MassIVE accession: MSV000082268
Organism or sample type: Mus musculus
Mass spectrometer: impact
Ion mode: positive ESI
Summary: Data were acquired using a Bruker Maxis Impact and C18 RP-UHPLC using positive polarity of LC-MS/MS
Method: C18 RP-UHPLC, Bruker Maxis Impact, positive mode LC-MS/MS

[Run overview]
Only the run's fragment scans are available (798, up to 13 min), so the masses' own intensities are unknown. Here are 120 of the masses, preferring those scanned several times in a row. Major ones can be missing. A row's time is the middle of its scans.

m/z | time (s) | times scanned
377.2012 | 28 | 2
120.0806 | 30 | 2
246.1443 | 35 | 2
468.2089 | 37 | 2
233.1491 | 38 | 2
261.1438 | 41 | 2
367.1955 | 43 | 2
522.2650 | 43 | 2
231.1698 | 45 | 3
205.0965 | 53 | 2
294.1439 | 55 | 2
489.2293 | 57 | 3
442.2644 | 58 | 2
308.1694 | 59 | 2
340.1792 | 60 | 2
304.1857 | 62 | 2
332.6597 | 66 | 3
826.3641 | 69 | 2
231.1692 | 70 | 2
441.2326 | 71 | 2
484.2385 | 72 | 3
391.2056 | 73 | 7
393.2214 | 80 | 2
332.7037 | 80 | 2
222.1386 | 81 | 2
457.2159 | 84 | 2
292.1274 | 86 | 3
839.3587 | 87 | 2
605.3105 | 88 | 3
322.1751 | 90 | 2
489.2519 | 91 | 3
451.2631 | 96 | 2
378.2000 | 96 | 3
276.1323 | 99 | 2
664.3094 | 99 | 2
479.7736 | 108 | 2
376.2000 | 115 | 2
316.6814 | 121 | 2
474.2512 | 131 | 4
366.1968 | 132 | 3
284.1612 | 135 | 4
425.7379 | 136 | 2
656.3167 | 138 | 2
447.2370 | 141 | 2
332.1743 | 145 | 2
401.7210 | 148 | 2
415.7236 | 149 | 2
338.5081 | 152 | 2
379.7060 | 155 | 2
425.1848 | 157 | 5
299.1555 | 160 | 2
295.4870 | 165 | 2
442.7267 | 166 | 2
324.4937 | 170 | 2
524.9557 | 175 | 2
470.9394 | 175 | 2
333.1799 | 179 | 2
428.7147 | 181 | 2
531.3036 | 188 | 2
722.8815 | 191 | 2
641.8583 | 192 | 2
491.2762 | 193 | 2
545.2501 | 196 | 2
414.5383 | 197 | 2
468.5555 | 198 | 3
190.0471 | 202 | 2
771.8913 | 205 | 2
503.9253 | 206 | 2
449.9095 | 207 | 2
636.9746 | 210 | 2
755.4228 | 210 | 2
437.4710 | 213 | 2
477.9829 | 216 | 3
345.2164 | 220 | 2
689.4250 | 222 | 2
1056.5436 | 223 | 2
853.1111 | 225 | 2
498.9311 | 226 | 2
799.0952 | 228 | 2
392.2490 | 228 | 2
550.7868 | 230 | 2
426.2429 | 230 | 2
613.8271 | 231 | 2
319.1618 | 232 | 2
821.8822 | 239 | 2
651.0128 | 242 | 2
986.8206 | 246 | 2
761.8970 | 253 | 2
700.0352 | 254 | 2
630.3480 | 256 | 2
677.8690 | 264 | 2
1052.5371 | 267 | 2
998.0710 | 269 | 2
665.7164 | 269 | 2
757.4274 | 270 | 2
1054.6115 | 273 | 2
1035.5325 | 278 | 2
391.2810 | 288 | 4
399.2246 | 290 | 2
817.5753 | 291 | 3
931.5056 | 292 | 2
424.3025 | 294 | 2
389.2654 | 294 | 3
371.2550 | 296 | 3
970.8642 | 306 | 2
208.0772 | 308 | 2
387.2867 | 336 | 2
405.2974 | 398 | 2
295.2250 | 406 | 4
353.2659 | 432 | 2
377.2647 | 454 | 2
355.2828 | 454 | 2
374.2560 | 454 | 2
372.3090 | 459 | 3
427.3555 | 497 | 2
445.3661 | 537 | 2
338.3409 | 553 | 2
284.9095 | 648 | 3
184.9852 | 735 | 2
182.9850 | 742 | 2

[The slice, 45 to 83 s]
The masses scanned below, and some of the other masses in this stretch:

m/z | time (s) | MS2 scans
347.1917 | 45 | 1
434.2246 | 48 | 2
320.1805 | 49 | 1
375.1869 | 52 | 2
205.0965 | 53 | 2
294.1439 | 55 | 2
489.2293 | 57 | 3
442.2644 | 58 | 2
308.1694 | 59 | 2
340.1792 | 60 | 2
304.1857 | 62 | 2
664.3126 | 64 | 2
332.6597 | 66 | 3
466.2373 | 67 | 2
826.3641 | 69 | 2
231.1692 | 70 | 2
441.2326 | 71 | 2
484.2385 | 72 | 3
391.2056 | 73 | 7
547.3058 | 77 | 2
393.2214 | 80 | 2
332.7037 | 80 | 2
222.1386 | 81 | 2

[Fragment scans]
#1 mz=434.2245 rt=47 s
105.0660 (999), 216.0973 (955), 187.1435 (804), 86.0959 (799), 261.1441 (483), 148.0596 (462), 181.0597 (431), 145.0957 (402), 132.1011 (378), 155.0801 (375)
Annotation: C17H32N5O8+; most likely C17H31N5O8 as [M+H]+. No structure assigned. Likely class: Polypeptides.
Peak assignments: 86.0959: C5H12N+ | 105.0660: C3H9N2O2+ | 132.1011: C6H14NO2+ | 145.0957: C6H13N2O2+ | 155.0801: C7H11N2O2+ | 181.0597: C8H9N2O3+ | 187.1435: C9H19N2O2+ | 216.0973: C8H14N3O4+ | 261.1441: C11H21N2O5+

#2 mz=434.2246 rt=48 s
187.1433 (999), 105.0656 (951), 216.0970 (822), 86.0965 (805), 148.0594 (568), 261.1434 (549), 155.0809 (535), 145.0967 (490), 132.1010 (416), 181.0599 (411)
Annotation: C17H32N5O8+; most likely C17H31N5O8 as [M+H]+. No structure assigned. Likely class: Polypeptides.
Peak assignments: 86.0965: C5H12N+ | 105.0656: C3H9N2O2+ | 132.1010: C6H14NO2+ | 145.0967: C6H13N2O2+ | 155.0809: C7H11N2O2+ | 181.0599: C8H9N2O3+ | 187.1433: C9H19N2O2+ | 216.0970: C8H14N3O4+ | 261.1434: C11H21N2O5+

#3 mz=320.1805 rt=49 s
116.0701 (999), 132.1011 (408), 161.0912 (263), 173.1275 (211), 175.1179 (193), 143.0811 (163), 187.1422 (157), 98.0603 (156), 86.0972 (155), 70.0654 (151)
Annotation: C13H26N3O6+; most likely C13H25N3O6 as [M+H]+. No structure assigned. Likely class: Carboxylic acids and derivatives.
Candidates for C13H25N3O6 [M+H]+, with the chance of each: Ser-Thr-Ile, CCC(C)C(NC(=O)C(NC(=O)C(N)CO)C(C)O)C(=O)O (0.10) | Ser-Thr-Leu, CC(C)CC(NC(=O)C(NC(=O)C(N)CO)C(C)O)C(=O)O (0.10) | none of these (0.80)
Peak assignments: 70.0654: C4H8N+ | 86.0972: C5H12N+ | 98.0603: C5H8NO+ | 116.0701: C5H10NO2+ | 132.1011: C6H14NO2+ | 143.0811: C6H11N2O2+ | 161.0912: C6H13N2O3+ | 173.1275: C8H17N2O2+ | 187.1422: C9H19N2O2+

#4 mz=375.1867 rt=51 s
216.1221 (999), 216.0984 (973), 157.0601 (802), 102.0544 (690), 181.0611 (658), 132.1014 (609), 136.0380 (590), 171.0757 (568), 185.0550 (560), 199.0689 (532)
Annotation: C15H27N4O7+; most likely C15H26N4O7 as [M+H]+. No structure assigned.
Candidates for C15H26N4O7 [M+H]+, with the chance of each: Asn-Glu-Leu, CC(C)CC(NC(=O)C(CCC(=O)O)NC(=O)C(N)CC(N)=O)C(=O)O (0.13) | Asn-Glu-Ile, CCC(C)C(NC(=O)C(CCC(=O)O)NC(=O)C(N)CC(N)=O)C(=O)O (0.09) | none of these (0.78)
Peak assignments: 102.0544: C4H8NO2+ | 132.1014: C6H14NO2+ | 136.0380: C7H6NO2+ | 157.0601: C6H9N2O3+ | 171.0757: C7H11N2O3+ | 181.0611: C8H9N2O3+ | 185.0550: C7H9N2O4+ | 199.0689: C8H11N2O4+ | 216.1221: C10H18NO4+

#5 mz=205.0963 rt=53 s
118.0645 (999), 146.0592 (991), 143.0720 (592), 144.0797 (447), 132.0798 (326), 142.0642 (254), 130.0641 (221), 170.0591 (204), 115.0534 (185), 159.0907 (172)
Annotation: Putatively Tryptophan (C11H12N2O2, [M+H]+): NC(Cc1c[nH]c2ccccc12)C(=O)O.
Peak assignments: 115.0534: C9H7+ loss of C2H6N2O2 | 118.0645: C8H8N+ from *c1c[nH]c2ccccc12 | 130.0641: C9H8N+ indolylmethyl (quinolinium) | 132.0798: C9H10N+ from *Cc1c[nH]c2ccccc12 | 142.0642: C10H8N+ loss of CH5NO2 | 144.0797: C10H10N+ loss of CH3NO2 | 146.0592: C9H8NO+ loss of C2H5NO | 159.0907: C10H11N2+ tryptophan immonium | 170.0591: C11H8NO+ loss of H2O + NH3

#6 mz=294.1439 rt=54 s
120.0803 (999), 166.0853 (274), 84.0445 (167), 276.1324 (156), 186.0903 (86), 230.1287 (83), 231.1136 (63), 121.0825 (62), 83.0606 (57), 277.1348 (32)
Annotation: Likely Gln-Phe, NC(=O)CCC(N)C(=O)NC(Cc1ccccc1)C(=O)O or a close isomer (C14H19N3O4, [M+H]+). Likely class: Carboxylic acids and derivatives.
Peak assignments: 83.0606: C4H7N2+ | 84.0445: C4H6NO+ | 120.0803: C8H10N+ | 166.0853: C9H12NO2+ | 186.0903: C12H12NO+ | 230.1287: C13H16N3O+ loss of CH2O2 + H2O | 231.1136: C13H15N2O2+ loss of CH5NO2 | 276.1324: C14H18N3O3+ loss of H2O

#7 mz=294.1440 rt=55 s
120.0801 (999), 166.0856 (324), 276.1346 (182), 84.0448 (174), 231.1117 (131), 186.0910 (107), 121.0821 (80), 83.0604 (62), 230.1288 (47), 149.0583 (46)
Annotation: Likely Gln-Phe, NC(=O)CCC(N)C(=O)NC(Cc1ccccc1)C(=O)O or a close isomer (C14H19N3O4, [M+H]+). Likely class: Carboxylic acids and derivatives.
Peak assignments: 83.0604: C4H7N2+ | 84.0448: C4H6NO+ | 120.0801: C8H10N+ | 149.0583: C9H9O2+ | 166.0856: C9H12NO2+ | 186.0910: C12H12NO+ | 230.1288: C13H16N3O+ loss of CH2O2 + H2O | 231.1117: C13H15N2O2+ loss of CH5NO2 | 276.1346: C14H18N3O3+ loss of H2O

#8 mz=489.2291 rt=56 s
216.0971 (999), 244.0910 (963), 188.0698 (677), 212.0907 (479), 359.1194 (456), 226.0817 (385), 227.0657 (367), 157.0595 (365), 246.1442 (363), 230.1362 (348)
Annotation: Tentatively CCC(C)C(NC(=O)C(CC(N)=O)NC(=O)C(CCC(=O)O)NC(=O)C(N)CC(N)=O)C(=O)O or a related isomer (C19H32N6O9, [M+H]+).
Candidates for C19H32N6O9 [M+H]+, with the chance of each: CCC(C)C(NC(=O)C(CC(N)=O)NC(=O)C(CCC(=O)O)NC(=O)C(N)CC(N)=O)C(=O)O (0.25) | CC(C)CC(NC(=O)C(CC(N)=O)NC(=O)C(CCC(=O)O)NC(=O)C(N)CC(N)=O)C(=O)O (in silico) (0.08) | none of these (0.67)
Peak assignments: 157.0595: C6H9N2O3+ | 188.0698: C11H10NO2+ | 216.0971: C8H14N3O4+ | 226.0817: C9H12N3O4+ | 244.0910: C9H14N3O5+ | 246.1442: C10H20N3O4+

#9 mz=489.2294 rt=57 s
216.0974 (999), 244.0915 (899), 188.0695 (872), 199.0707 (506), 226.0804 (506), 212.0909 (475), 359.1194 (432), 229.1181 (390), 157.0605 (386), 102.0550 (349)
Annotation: Tentatively CCC(C)C(NC(=O)C(CC(N)=O)NC(=O)C(CCC(=O)O)NC(=O)C(N)CC(N)=O)C(=O)O or a related isomer (C19H32N6O9, [M+H]+).
Candidates for C19H32N6O9 [M+H]+, with the chance of each: CCC(C)C(NC(=O)C(CC(N)=O)NC(=O)C(CCC(=O)O)NC(=O)C(N)CC(N)=O)C(=O)O (0.25) | CC(C)CC(NC(=O)C(CC(N)=O)NC(=O)C(CCC(=O)O)NC(=O)C(N)CC(N)=O)C(=O)O (in silico) (0.08) | none of these (0.67)
Peak assignments: 102.0550: C4H8NO2+ | 157.0605: C6H9N2O3+ | 188.0695: C11H10NO2+ | 216.0974: C8H14N3O4+ | 226.0804: C9H12N3O4+ | 244.0915: C9H14N3O5+

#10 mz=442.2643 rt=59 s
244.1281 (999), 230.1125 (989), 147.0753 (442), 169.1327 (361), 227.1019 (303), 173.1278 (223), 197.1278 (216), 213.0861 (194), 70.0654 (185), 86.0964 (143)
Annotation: C20H36N5O6+; most likely C20H35N5O6 as [M+H]+. No structure assigned.
Candidates for C20H35N5O6 [M+H]+, with the chance of each: CCC(C)C(N)C(=O)NC(C(=O)N1CCCC1C(=O)NC(CC(N)=O)C(=O)O)C(C)C (in silico) (0.09) | CC(C)CC(N)C(=O)NC(C(=O)N1CCCC1C(=O)NC(CC(N)=O)C(=O)O)C(C)C (in silico) (0.06) | none of these (0.85)
Peak assignments: 70.0654: C4H8N+ | 86.0964: C5H12N+ | 147.0753: C5H11N2O3+ | 169.1327: C9H17N2O+ | 173.1278: C8H17N2O2+ | 197.1278: C10H17N2O2+ | 213.0861: C9H13N2O4+ | 227.1019: C10H15N2O4+ | 230.1125: C9H16N3O4+ | 244.1281: C10H18N3O4+

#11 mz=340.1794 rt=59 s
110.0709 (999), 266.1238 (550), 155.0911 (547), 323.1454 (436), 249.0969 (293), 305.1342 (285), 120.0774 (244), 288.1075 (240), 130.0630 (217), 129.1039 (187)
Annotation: Reads as metal adduct ion.

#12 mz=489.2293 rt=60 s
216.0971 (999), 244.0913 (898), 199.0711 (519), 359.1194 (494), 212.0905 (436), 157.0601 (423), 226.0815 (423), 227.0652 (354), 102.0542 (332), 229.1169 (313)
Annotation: Tentatively CCC(C)C(NC(=O)C(CC(N)=O)NC(=O)C(CCC(=O)O)NC(=O)C(N)CC(N)=O)C(=O)O or a related isomer (C19H32N6O9, [M+H]+).
Candidates for C19H32N6O9 [M+H]+, with the chance of each: CCC(C)C(NC(=O)C(CC(N)=O)NC(=O)C(CCC(=O)O)NC(=O)C(N)CC(N)=O)C(=O)O (0.25) | CC(C)CC(NC(=O)C(CC(N)=O)NC(=O)C(CCC(=O)O)NC(=O)C(N)CC(N)=O)C(=O)O (in silico) (0.08) | none of these (0.67)
Peak assignments: 102.0542: C4H8NO2+ | 157.0601: C6H9N2O3+ | 216.0971: C8H14N3O4+ | 226.0815: C9H12N3O4+ | 244.0913: C9H14N3O5+

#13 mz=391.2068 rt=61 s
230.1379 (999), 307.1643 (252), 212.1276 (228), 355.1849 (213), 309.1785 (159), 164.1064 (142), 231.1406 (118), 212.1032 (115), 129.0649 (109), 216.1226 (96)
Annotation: C17H31N2O8+; most likely C17H30N2O8 as [M+H]+. No structure assigned. Likely class: Carboxylic acids and derivatives.
Candidates for C17H30N2O8 [M+H]+, with the chance of each: CC(C)CC(NCC(=O)C(O)C(O)C(O)CO)C(=O)N1CCCC1C(=O)O (in silico) (0.15) | none of these (0.85)
Peak assignments: 129.0649: C5H9N2O2+ | 164.1064: C10H14NO+ | 212.1276: C11H18NO3+ | 216.1226: C10H18NO4+ | 230.1379: C11H20NO4+ | 307.1643: C16H23N2O4+ | 309.1785: C16H25N2O4+ | 355.1849: C17H27N2O6+ loss of 2 H2O

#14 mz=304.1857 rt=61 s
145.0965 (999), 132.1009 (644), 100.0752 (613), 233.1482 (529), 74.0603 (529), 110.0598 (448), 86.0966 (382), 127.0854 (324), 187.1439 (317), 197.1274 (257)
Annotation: C13H26N3O5+; most likely C13H25N3O5 as [M+H]+. No structure assigned.
Candidates for C13H25N3O5 [M+H]+, with the chance of each: Ala-Thr-Leu, CC(C)CC(NC(=O)C(NC(=O)C(C)N)C(C)O)C(=O)O (0.10) | Thr-Ala-Leu, CC(C)CC(NC(=O)C(C)NC(=O)C(N)C(C)O)C(=O)O (0.06) | Ala-Thr-Ile, CCC(C)C(NC(=O)C(NC(=O)C(C)N)C(C)O)C(=O)O (0.04) | none of these (0.80)
Peak assignments: 74.0603: C3H8NO+ | 86.0966: C5H12N+ | 100.0752: C5H10NO+ | 110.0598: C6H8NO+ | 127.0854: C6H11N2O+ | 132.1009: C6H14NO2+ | 145.0965: C6H13N2O2+ | 187.1439: C9H19N2O2+ | 197.1274: C10H17N2O2+ | 233.1482: C10H21N2O4+ loss of C3H5NO

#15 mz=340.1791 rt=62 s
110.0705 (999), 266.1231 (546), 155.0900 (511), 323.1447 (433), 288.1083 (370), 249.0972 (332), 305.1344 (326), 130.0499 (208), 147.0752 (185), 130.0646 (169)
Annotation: Reads as metal adduct ion.

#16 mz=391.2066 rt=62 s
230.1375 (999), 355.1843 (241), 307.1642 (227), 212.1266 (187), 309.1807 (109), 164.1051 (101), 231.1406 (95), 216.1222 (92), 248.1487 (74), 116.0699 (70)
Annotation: C17H31N2O8+; most likely C17H30N2O8 as [M+H]+. No structure assigned. Likely class: Carboxylic acids and derivatives.
Candidates for C17H30N2O8 [M+H]+, with the chance of each: CC(C)CC(NCC(=O)C(O)C(O)C(O)CO)C(=O)N1CCCC1C(=O)O (in silico) (0.15) | none of these (0.85)
Peak assignments: 116.0699: C5H10NO2+ | 164.1051: C10H14NO+ | 212.1266: C11H18NO3+ | 216.1222: C10H18NO4+ | 230.1375: C11H20NO4+ | 248.1487: C11H22NO5+ | 307.1642: C16H23N2O4+ | 309.1807: C16H25N2O4+ | 355.1843: C17H27N2O6+ loss of 2 H2O

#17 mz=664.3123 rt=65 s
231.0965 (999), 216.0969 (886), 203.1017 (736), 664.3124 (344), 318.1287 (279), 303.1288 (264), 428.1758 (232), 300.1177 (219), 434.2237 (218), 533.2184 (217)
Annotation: C26H46N7O13+; most likely C26H45N7O13 as [M+H]+. No structure assigned. Likely class: Carboxylic acids and derivatives.
Candidates for C26H45N7O13 [M+H]+, with the chance of each: CC(C)CC(NC(=O)C(CO)NC(=O)C(CCC(N)=O)NC(=O)C(CO)NC(=O)C(CCC(=O)O)NC(=O)C(N)C(C)O)C(=O)O (in silico) (0.13) | none of these (0.87)

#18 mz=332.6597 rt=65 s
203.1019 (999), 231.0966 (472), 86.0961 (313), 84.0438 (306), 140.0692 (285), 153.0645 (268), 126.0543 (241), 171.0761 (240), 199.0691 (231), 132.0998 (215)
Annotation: By mass alone: 86.0961 C5H12N+. Often a marker: 86.0961 (leucine or isoleucine immonium); isomers are possible. No confident formula. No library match.

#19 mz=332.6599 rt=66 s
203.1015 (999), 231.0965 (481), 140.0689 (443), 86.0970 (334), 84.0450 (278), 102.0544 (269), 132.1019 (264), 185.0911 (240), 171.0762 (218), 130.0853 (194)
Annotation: By mass alone: 102.0544 C4H8NO2+, 86.0970 C5H12N+, 84.0450 C4H6NO+. Often a marker: 86.0970 (leucine or isoleucine immonium), 84.0450 (glutamate or glutamine fragment); isomers are possible. No confident formula. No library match.

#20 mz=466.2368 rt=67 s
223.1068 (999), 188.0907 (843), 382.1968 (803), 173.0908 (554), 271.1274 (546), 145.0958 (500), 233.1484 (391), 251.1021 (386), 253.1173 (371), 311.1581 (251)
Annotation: No confident formula. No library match.

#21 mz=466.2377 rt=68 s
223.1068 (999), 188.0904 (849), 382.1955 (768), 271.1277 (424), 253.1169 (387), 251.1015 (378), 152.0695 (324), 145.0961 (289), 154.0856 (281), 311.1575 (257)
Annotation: No confident formula. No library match.

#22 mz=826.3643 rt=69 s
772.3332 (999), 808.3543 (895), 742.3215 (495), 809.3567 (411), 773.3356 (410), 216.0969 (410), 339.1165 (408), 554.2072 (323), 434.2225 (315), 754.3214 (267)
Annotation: Losses from the precursor: H2O to 808.3543, 3 H2O to 772.3332. No confident formula. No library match.

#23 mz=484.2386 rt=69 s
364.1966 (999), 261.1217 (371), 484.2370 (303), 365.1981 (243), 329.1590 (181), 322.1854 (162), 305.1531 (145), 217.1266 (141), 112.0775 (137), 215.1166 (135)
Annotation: Ion formula probably C21H34N5O8+.
Peak assignments: 215.1166: C13H15N2O+ | 217.1266: C8H17N4O3+ | 261.1217: C14H17N2O3+ | 322.1854: C15H24N5O3+ | 329.1590: C16H25O7+ | 484.2370: precursor

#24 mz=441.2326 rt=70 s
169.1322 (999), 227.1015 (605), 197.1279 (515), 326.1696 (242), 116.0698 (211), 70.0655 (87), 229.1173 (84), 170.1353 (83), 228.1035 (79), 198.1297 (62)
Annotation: C20H33N4O7+; most likely C20H32N4O7 as [M+H]+. No structure assigned.
Candidates for C20H32N4O7 [M+H]+, with the chance of each: CC(C)C(NC(=O)C1CCCN1)C(=O)NC(CCC(=O)O)C(=O)N1CCCC1C(=O)O (in silico) (0.22) | none of these (0.78)
Peak assignments: 70.0655: C4H8N+ | 116.0698: C5H10NO2+ | 169.1322: C9H17N2O+ | 197.1279: C10H17N2O2+ | 227.1015: C10H15N2O4+ | 229.1173: C10H17N2O4+ | 326.1696: C15H24N3O5+

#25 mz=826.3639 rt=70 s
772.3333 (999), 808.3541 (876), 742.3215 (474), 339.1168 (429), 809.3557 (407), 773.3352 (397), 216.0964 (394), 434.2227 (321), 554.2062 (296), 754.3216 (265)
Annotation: Losses from the precursor: H2O to 808.3541, 3 H2O to 772.3333. No confident formula. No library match.

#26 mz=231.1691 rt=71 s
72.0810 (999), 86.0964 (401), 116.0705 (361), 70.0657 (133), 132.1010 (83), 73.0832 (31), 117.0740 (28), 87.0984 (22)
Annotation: C11H23N2O3+; most likely C11H22N2O3 as [M+H]+. No structure assigned. Likely class: Carboxylic acids and derivatives.
Peak assignments: 70.0657: C4H8N+ | 72.0810: C4H10N+ | 86.0964: C5H12N+ | 116.0705: C5H10NO2+ | 132.1010: C6H14NO2+ loss of C5H9NO

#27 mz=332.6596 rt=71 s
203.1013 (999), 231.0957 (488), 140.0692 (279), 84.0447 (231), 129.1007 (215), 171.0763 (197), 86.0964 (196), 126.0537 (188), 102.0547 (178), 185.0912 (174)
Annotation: By mass alone: 102.0547 C4H8NO2+, 86.0964 C5H12N+, 84.0447 C4H6NO+. Often a marker: 86.0964 (leucine or isoleucine immonium), 84.0447 (glutamate or glutamine fragment); isomers are possible. No confident formula. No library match.

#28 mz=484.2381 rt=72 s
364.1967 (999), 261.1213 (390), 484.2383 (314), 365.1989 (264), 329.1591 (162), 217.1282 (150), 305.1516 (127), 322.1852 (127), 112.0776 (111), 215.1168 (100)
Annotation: Ion formula probably C21H34N5O8+.
Peak assignments: 215.1168: C13H15N2O+ | 217.1282: C8H17N4O3+ | 261.1213: C14H17N2O3+ | 322.1852: C15H24N5O3+ | 329.1591: C16H25O7+ | 484.2383: precursor

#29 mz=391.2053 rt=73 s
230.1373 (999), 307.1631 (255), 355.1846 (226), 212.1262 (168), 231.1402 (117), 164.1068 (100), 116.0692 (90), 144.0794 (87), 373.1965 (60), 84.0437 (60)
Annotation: C17H31N2O8+; most likely C17H30N2O8 as [M+H]+. No structure assigned. Likely class: Carboxylic acids and derivatives.
Candidates for C17H30N2O8 [M+H]+, with the chance of each: CC(C)CC(NCC(=O)C(O)C(O)C(O)CO)C(=O)N1CCCC1C(=O)O (in silico) (0.15) | none of these (0.85)
Peak assignments: 84.0437: C4H6NO+ | 116.0692: C5H10NO2+ | 144.0794: C10H10N+ | 164.1068: C10H14NO+ | 212.1262: C11H18NO3+ | 230.1373: C11H20NO4+ | 307.1631: C16H23N2O4+ | 355.1846: C17H27N2O6+ loss of 2 H2O | 373.1965: C17H29N2O7+ loss of H2O

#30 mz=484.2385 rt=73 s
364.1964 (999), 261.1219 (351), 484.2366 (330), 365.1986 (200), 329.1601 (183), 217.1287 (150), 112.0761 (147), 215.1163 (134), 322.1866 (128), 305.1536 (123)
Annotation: Ion formula probably C21H34N5O8+.
Peak assignments: 112.0761: C6H10NO+ | 215.1163: C13H15N2O+ | 217.1287: C8H17N4O3+ | 261.1219: C14H17N2O3+ | 322.1866: C15H24N5O3+ | 484.2366: precursor

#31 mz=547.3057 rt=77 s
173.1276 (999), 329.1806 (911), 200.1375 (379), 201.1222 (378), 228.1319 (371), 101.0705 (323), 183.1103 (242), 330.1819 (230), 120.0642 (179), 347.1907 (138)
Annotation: C23H43N6O9+; most likely C23H42N6O9 as [M+H]+. No structure assigned. Likely class: Carboxylic acids and derivatives.
Candidates for C23H42N6O9 [M+H]+, with the chance of each: CC(C)C(NC(=O)C(CCC(N)=O)NC(=O)C(NC(=O)C(N)C(C)O)C(C)C)C(=O)NC(C(=O)O)C(C)O (in silico) (0.18) | none of these (0.82)
Peak assignments: 101.0705: C4H9N2O+ | 120.0642: C4H10NO3+ | 173.1276: C8H17N2O2+ | 200.1375: C9H18N3O2+ | 201.1222: C9H17N2O3+ | 228.1319: C10H18N3O3+ | 347.1907: C14H27N4O6+

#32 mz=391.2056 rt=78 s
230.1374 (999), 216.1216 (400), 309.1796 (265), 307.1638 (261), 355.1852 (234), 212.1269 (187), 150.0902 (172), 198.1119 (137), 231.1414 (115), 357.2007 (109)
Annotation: C17H31N2O8+; most likely C17H30N2O8 as [M+H]+. No structure assigned. Likely class: Carboxylic acids and derivatives.
Candidates for C17H30N2O8 [M+H]+, with the chance of each: CC(C)CC(NCC(=O)C(O)C(O)C(O)CO)C(=O)N1CCCC1C(=O)O (in silico) (0.17) | CCC(C)C(NCC(=O)C(O)C(O)C(O)CO)C(=O)N1CCCC1C(=O)O (in silico) (0.03) | none of these (0.80)
Peak assignments: 150.0902: C9H12NO+ | 198.1119: C10H16NO3+ | 212.1269: C11H18NO3+ | 216.1216: C10H18NO4+ | 230.1374: C11H20NO4+ | 307.1638: C16H23N2O4+ | 309.1796: C16H25N2O4+ | 355.1852: C17H27N2O6+ loss of 2 H2O

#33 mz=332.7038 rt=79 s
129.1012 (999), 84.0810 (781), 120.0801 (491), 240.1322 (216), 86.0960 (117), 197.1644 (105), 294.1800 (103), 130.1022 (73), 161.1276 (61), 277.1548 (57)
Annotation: By mass alone: 120.0801 C8H10N+, 86.0960 C5H12N+, 84.0810 C5H10N+. Often a marker: 120.0801 (phenylalanine immonium), 84.0810 (lysine or pipecolate immonium); isomers are possible. No confident formula. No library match.

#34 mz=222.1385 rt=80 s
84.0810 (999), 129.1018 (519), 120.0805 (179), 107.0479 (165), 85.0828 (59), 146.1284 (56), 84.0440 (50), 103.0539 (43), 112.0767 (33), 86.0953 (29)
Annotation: By mass alone: 146.1284 C6H16N3O+, 84.0810 C5H10N+. Often a marker: 84.0810 (lysine or pipecolate immonium); isomers are possible. No confident formula. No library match.

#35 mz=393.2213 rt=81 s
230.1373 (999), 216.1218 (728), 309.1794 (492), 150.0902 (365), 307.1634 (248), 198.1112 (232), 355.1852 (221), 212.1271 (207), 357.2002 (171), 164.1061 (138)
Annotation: C17H33N2O8+; most likely C17H32N2O8 as [M+H]+. No structure assigned. Likely class: Carboxylic acids and derivatives.
Peak assignments: 150.0902: C9H12NO+ | 164.1061: C10H14NO+ | 198.1112: C10H16NO3+ | 212.1271: C11H18NO3+ | 216.1218: C10H18NO4+ | 230.1373: C11H20NO4+ | 307.1634: C16H23N2O4+ | 309.1794: C16H25N2O4+ | 357.2002: C17H29N2O6+ loss of 2 H2O

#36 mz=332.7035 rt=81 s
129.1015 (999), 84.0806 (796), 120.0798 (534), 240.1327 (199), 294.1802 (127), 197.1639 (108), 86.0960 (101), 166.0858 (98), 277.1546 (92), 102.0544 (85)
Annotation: By mass alone: 102.0544 C4H8NO2+, 86.0960 C5H12N+, 84.0806 C5H10N+. Often a marker: 84.0806 (lysine or pipecolate immonium); isomers are possible. No confident formula. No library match.

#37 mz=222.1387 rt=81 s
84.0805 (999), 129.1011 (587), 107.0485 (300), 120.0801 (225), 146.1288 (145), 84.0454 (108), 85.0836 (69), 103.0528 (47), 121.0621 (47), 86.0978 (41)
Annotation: By mass alone: 146.1288 C6H16N3O+, 84.0805 C5H10N+. Often a marker: 84.0805 (lysine or pipecolate immonium); isomers are possible. No confident formula. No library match.

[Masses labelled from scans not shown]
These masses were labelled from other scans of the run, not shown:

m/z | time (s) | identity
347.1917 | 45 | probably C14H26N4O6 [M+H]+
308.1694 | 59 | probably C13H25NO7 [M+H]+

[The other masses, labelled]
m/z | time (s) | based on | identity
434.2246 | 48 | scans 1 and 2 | probably C17H31N5O8 [M+H]+
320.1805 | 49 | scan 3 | probably C13H25N3O6 [M+H]+
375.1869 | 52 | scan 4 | probably C15H26N4O7 [M+H]+
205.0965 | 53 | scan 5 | putatively Tryptophan, C11H12N2O2 [M+H]+
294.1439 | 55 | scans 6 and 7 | likely Gln-Phe or an isomer, C14H19N3O4 [M+H]+
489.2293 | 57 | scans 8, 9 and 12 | tentatively CCC(C)C(NC(=O)C(CC(N)=O)NC(=O)C(CCC(=O)O)NC(=O)C(N)CC(N)=O)C(=O)O or an isomer, C19H32N6O9 [M+H]+
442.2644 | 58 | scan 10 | probably C20H35N5O6 [M+H]+
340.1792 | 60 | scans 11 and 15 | probably a metal adduct ion
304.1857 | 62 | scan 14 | probably C13H25N3O5 [M+H]+
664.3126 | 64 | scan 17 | probably C26H45N7O13 [M+H]+
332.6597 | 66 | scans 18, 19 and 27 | unlabelled
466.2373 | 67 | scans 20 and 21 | unlabelled
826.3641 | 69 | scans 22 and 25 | unlabelled
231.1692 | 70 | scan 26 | probably C11H22N2O3 [M+H]+
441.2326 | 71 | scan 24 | probably C20H32N4O7 [M+H]+
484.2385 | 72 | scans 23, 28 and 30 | tentatively C21H34N5O8+
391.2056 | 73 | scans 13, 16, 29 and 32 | probably C17H30N2O8 [M+H]+
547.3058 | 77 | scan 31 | probably C23H42N6O9 [M+H]+
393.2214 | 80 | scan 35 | probably C17H32N2O8 [M+H]+
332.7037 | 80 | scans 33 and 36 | unlabelled
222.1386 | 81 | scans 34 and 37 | unlabelled